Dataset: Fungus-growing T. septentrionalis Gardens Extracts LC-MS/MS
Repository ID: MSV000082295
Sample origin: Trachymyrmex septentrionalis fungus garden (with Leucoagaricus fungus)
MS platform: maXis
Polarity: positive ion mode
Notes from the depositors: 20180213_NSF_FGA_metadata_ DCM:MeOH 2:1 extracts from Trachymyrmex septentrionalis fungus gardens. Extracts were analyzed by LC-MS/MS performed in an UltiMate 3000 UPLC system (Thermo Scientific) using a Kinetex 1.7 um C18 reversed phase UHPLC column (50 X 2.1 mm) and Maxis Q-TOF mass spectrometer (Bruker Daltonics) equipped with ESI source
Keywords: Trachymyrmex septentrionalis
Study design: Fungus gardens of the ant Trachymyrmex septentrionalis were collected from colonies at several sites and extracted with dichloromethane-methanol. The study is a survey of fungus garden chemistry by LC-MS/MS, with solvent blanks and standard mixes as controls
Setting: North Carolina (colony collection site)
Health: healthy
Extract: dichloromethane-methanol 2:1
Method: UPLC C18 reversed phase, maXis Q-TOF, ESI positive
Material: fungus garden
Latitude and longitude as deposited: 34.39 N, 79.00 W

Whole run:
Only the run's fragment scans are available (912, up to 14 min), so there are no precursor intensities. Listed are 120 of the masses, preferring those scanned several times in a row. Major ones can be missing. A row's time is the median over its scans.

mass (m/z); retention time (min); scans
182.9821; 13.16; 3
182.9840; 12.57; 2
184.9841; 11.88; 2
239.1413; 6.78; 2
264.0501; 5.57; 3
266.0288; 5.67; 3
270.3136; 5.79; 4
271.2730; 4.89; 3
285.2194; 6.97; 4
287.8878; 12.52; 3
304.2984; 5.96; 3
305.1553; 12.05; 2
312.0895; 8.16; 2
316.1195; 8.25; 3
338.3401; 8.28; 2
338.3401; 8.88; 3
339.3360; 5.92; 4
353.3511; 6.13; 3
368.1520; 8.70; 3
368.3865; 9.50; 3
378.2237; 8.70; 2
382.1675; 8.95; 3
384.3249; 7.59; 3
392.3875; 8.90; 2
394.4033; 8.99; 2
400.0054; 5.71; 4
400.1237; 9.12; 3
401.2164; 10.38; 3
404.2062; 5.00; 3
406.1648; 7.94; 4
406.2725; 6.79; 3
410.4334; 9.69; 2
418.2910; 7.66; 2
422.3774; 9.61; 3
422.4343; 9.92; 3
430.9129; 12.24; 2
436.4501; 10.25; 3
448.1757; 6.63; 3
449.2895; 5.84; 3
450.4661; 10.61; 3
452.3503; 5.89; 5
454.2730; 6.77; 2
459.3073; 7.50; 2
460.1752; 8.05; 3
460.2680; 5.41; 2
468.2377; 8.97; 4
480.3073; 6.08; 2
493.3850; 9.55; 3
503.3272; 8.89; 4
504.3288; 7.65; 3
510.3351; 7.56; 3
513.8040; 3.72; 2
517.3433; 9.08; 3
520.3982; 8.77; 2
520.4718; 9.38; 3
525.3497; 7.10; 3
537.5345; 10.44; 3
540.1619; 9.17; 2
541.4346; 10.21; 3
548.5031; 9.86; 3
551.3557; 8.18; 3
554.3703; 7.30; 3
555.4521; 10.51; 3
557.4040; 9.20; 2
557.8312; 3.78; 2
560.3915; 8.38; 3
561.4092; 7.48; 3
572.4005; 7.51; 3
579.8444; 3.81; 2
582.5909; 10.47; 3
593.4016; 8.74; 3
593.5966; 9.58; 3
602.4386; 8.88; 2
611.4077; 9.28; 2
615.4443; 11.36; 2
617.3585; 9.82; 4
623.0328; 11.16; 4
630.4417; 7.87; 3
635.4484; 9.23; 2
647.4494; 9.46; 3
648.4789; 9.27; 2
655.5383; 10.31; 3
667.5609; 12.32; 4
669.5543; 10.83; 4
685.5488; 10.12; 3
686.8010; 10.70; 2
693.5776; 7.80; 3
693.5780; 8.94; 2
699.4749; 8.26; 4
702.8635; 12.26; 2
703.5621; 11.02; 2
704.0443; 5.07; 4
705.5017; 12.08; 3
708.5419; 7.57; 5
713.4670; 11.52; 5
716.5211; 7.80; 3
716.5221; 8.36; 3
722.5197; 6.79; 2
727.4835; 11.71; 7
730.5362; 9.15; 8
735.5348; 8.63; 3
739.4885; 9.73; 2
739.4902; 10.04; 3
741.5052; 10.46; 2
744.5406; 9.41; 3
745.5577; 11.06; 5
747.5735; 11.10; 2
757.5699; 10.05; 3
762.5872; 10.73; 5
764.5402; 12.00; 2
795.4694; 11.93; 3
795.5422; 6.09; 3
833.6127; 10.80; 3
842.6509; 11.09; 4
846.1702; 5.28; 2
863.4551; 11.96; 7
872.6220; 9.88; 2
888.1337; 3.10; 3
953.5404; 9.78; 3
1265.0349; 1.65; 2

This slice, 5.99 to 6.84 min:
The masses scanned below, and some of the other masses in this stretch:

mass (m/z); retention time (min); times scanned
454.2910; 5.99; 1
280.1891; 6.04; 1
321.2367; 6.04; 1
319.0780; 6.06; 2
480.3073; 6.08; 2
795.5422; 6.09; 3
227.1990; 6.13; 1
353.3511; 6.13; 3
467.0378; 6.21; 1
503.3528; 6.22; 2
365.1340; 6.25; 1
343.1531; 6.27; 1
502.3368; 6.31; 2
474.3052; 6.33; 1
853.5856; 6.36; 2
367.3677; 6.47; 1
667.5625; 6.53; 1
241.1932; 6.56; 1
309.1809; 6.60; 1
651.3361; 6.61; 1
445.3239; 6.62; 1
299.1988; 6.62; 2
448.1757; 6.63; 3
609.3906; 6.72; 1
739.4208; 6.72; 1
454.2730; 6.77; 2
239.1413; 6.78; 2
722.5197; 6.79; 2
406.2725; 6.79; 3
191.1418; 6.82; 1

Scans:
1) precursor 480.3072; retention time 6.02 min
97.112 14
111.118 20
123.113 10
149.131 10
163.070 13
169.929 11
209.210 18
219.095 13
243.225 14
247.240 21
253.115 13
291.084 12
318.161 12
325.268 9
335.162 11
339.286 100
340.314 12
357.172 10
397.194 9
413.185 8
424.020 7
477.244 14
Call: Fragments are those of a lysophosphatidylethanolamine. Mass fits LPE 18:1, C23H46NO7P, as [M+H]+.
Peak assignments: 247.240 = C18H31+ | 335.162 = C15H28O6P+

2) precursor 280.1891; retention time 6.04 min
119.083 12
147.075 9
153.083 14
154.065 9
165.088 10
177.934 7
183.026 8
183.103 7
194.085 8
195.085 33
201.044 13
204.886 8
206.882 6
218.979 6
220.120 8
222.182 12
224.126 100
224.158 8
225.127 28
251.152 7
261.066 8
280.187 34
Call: Ion formula C16H26NO3+; adduct and structure open. A better scan would help confirm this.

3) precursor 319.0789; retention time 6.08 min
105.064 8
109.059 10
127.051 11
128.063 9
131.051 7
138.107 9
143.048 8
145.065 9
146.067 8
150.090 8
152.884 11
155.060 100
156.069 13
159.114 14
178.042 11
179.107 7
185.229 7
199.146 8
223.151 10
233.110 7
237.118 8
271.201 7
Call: Ion formula probably C20H15O2S+. A better scan would help confirm this. Much of the strong signal is not assigned to this ion.

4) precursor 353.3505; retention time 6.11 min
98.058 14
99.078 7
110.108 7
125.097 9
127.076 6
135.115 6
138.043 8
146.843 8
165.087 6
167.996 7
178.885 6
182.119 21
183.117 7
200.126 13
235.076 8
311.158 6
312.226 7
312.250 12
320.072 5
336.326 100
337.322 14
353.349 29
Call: Likely the lipid FA 18:1 amide of putrescine (C22H44N2O, [M+H]+).
Peak assignments: 125.097 = C8H13O+ | 336.326 = C22H42NO+ (loss of NH3) | 337.322 = C21H41N2O+ (loss of CH4) | 353.349 = C22H45N2O+ precursor

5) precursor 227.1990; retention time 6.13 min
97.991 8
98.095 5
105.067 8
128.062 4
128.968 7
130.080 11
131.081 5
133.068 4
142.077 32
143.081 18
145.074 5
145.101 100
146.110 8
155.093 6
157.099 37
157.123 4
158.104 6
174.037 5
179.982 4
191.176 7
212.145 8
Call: Formula: undetermined. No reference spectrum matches.

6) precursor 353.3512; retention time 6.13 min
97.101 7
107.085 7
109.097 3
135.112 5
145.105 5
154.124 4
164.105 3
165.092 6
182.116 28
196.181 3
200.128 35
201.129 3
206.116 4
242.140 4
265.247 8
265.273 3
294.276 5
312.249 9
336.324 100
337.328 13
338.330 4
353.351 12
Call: Likely formula C22H44N2O ([M+H]+, ion C22H45N2O+).
Peak assignments: 97.101 = C7H13+ | 107.085 = C8H11+ | 154.124 = C9H16NO+ | 336.324 = C22H42NO+ (loss of NH3) | 353.351 = C22H45N2O+ precursor

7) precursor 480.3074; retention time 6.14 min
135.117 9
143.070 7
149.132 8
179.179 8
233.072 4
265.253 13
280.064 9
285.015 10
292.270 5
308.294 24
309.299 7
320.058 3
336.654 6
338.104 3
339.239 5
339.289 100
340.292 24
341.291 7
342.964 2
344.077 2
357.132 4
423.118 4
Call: lysophosphatidylethanolamine; LPE 18:1; C23H46NO7P; [M+H]+. Double-bond position and branching are not determined.
Peak assignments: 135.117 = C10H15+ | 143.070 = C7H11O3+ | 149.132 = C11H17+ | 179.179 = C13H23+ | 265.253 = C18H33O+ | 308.294 = C20H38NO+ | 339.289 = C21H39O3+

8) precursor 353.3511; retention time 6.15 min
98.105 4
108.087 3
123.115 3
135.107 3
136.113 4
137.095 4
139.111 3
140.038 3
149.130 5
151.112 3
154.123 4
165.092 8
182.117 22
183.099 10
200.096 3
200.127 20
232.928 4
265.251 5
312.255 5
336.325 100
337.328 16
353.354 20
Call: Likely formula C22H44N2O ([M+H]+, ion C22H45N2O+).
Peak assignments: 137.095 = C9H13O+ | 265.251 = C18H33O+ (loss of C4H12N2) | 336.325 = C22H42NO+ (loss of NH3) | 353.354 = C22H45N2O+ precursor

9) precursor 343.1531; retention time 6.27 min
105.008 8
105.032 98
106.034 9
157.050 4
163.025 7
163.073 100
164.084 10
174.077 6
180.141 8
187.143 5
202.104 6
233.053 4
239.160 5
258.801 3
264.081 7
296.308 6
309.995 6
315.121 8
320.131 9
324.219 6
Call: [M+H]+ of C20H22O5; best candidate, uncertain: Di(propylene glycol) dibenzoate, CC(COCC(C)OC(=O)c1ccccc1)OC(=O)c1ccccc1.

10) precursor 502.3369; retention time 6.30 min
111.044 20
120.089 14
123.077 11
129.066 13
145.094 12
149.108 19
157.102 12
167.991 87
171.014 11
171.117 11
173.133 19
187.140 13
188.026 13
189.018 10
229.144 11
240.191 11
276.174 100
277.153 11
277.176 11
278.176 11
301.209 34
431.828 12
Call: By mass alone: 173.133 C13H17+, 171.117 C13H15+, 157.102 C12H13+. Formula: undetermined. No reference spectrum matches.

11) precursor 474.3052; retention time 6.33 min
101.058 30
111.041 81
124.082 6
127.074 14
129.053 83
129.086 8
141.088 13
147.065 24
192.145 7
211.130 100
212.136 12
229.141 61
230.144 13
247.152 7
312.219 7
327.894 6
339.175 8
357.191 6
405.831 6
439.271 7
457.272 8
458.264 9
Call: Ion formula probably C24H44NO8+. A better scan would help confirm this. Much of the strong signal is not assigned to this ion.

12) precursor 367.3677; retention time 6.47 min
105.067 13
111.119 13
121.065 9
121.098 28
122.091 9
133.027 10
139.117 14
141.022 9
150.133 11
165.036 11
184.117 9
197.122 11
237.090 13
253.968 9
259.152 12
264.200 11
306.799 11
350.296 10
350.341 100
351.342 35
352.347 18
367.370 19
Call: Likely formula C23H46N2O ([M+H]+, ion C23H47N2O+). Much of the strong signal is not assigned to this ion.

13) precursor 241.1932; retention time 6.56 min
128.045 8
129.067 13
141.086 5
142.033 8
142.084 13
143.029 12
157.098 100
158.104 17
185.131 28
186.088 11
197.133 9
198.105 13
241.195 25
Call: Ion formula probably C18H25+. A better scan would help confirm this. Much of the strong signal is not assigned to this ion.

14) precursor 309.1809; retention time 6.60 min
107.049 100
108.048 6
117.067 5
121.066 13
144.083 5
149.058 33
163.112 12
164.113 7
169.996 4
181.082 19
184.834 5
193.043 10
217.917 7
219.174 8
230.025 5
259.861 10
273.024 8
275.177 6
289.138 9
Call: Ion formula probably C16H25N2O4+.
Peak assignments: 107.049 = C7H7O+ | 121.066 = C8H9O+ | 163.112 = C11H15O+ | 219.174 = C15H23O+ (loss of CH2N2O3)

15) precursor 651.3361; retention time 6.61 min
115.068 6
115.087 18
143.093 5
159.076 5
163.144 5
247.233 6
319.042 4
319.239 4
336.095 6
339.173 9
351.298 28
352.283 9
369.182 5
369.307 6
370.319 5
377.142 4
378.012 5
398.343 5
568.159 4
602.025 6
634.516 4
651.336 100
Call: By mass alone: 163.144 C7H19N2O2+, 115.087 C5H11N2O+. Formula: undetermined. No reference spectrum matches.

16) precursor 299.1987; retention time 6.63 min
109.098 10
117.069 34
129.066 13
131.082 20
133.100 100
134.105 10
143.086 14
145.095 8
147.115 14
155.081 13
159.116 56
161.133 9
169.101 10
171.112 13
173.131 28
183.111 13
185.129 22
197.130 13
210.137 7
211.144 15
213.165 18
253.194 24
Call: Ion formula probably C20H27O2+.

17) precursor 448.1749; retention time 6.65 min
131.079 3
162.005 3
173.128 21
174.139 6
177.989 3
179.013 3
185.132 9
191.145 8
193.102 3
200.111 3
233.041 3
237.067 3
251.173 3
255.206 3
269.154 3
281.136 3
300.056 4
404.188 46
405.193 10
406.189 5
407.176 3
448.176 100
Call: Precursor loses CO2 to 404.188. Formula candidates: C18H30N3O8S+ 0.09. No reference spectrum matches.

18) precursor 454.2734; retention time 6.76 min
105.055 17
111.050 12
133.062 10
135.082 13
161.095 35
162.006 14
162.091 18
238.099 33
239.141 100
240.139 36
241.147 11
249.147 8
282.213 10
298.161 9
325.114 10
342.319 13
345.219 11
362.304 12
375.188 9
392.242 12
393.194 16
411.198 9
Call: By mass alone: 105.055 C4H9O3+. Formula candidates: C23H40N3O4S+ 0.08. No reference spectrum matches.

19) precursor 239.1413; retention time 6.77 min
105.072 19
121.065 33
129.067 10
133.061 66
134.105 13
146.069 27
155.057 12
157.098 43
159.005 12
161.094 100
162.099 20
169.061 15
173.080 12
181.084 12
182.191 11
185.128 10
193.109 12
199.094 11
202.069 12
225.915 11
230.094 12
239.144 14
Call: Ion formula probably C17H19O+. A better scan would help confirm this. Much of the strong signal is not assigned to this ion.

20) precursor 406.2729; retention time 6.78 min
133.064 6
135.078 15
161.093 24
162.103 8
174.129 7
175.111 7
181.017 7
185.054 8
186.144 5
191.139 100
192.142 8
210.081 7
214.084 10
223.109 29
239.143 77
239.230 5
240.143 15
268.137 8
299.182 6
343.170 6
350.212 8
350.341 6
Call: Ion formula C27H36NO2+; adduct and structure open. A better scan would help confirm this. Much of the strong signal is not assigned to this ion.

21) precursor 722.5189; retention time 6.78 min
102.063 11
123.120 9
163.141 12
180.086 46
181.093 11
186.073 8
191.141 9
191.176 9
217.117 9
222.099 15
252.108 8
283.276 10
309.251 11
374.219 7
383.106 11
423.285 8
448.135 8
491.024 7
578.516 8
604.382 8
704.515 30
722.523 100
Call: Ion formula probably C41H72NO9+.

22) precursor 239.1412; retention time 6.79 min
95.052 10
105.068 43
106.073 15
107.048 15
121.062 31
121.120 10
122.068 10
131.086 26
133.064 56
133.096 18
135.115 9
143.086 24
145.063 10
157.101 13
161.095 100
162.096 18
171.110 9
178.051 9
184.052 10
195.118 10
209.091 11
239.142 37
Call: Ion formula probably C17H19O+. A better scan would help confirm this.

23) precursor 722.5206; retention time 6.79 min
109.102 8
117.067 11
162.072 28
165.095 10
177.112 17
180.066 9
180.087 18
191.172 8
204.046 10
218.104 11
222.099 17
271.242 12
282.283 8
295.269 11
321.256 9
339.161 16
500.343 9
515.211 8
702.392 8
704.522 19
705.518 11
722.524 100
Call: Ion formula probably C41H72NO9+. A better scan would help confirm this.

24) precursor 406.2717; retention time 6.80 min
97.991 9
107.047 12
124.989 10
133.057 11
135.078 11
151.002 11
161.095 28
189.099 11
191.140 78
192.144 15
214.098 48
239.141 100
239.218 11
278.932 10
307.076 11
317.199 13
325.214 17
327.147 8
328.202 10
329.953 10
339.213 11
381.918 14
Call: Ion formula probably C27H36NO2+. A better scan would help confirm this.

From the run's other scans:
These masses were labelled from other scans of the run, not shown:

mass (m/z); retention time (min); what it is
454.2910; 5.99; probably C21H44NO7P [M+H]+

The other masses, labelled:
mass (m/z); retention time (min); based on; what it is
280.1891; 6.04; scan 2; probably C16H26NO3+
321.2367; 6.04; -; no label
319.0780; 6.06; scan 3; tentatively C20H15O2S+ (the spectrum may be mixed)
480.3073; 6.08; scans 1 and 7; LPE 18:1, C23H46NO7P [M+H]+
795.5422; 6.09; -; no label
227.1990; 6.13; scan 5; no label
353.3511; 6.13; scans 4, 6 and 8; likely FA 18:1 amide of putrescine, C22H44N2O [M+H]+
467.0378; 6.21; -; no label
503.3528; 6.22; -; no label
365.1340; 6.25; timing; probably [M+Na]+ of the molecule that gives 343.1531 (tentatively Di(propylene glycol) dibenzoate), usually a lab contaminant
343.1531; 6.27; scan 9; tentatively Di(propylene glycol) dibenzoate, C20H22O5 [M+H]+, usually a lab contaminant
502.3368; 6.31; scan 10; no label
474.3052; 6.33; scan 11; tentatively C24H44NO8+ (the spectrum may be mixed)
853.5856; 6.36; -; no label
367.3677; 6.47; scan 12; probably C23H46N2O [M+H]+ (the spectrum may be mixed)
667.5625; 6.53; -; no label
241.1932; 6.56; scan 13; tentatively C18H25+ (the spectrum may be mixed)
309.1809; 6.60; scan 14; tentatively C16H25N2O4+
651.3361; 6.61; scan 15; no label
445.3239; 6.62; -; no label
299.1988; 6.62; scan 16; tentatively C20H27O2+
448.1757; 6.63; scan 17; no label
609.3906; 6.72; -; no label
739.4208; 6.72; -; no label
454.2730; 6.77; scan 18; no label
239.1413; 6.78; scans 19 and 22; tentatively C17H19O+ (the spectrum may be mixed)
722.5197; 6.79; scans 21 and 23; tentatively C41H72NO9+
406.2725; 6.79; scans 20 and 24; probably C27H36NO2+ (the spectrum may be mixed)
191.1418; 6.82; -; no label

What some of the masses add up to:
- At 6.27 min, 2 masses probably come from one molecule, tentatively Di(propylene glycol) dibenzoate (C20H22O5), usually a lab contaminant: 343.1531 [M+H]+ and 365.1340 [M+Na]+.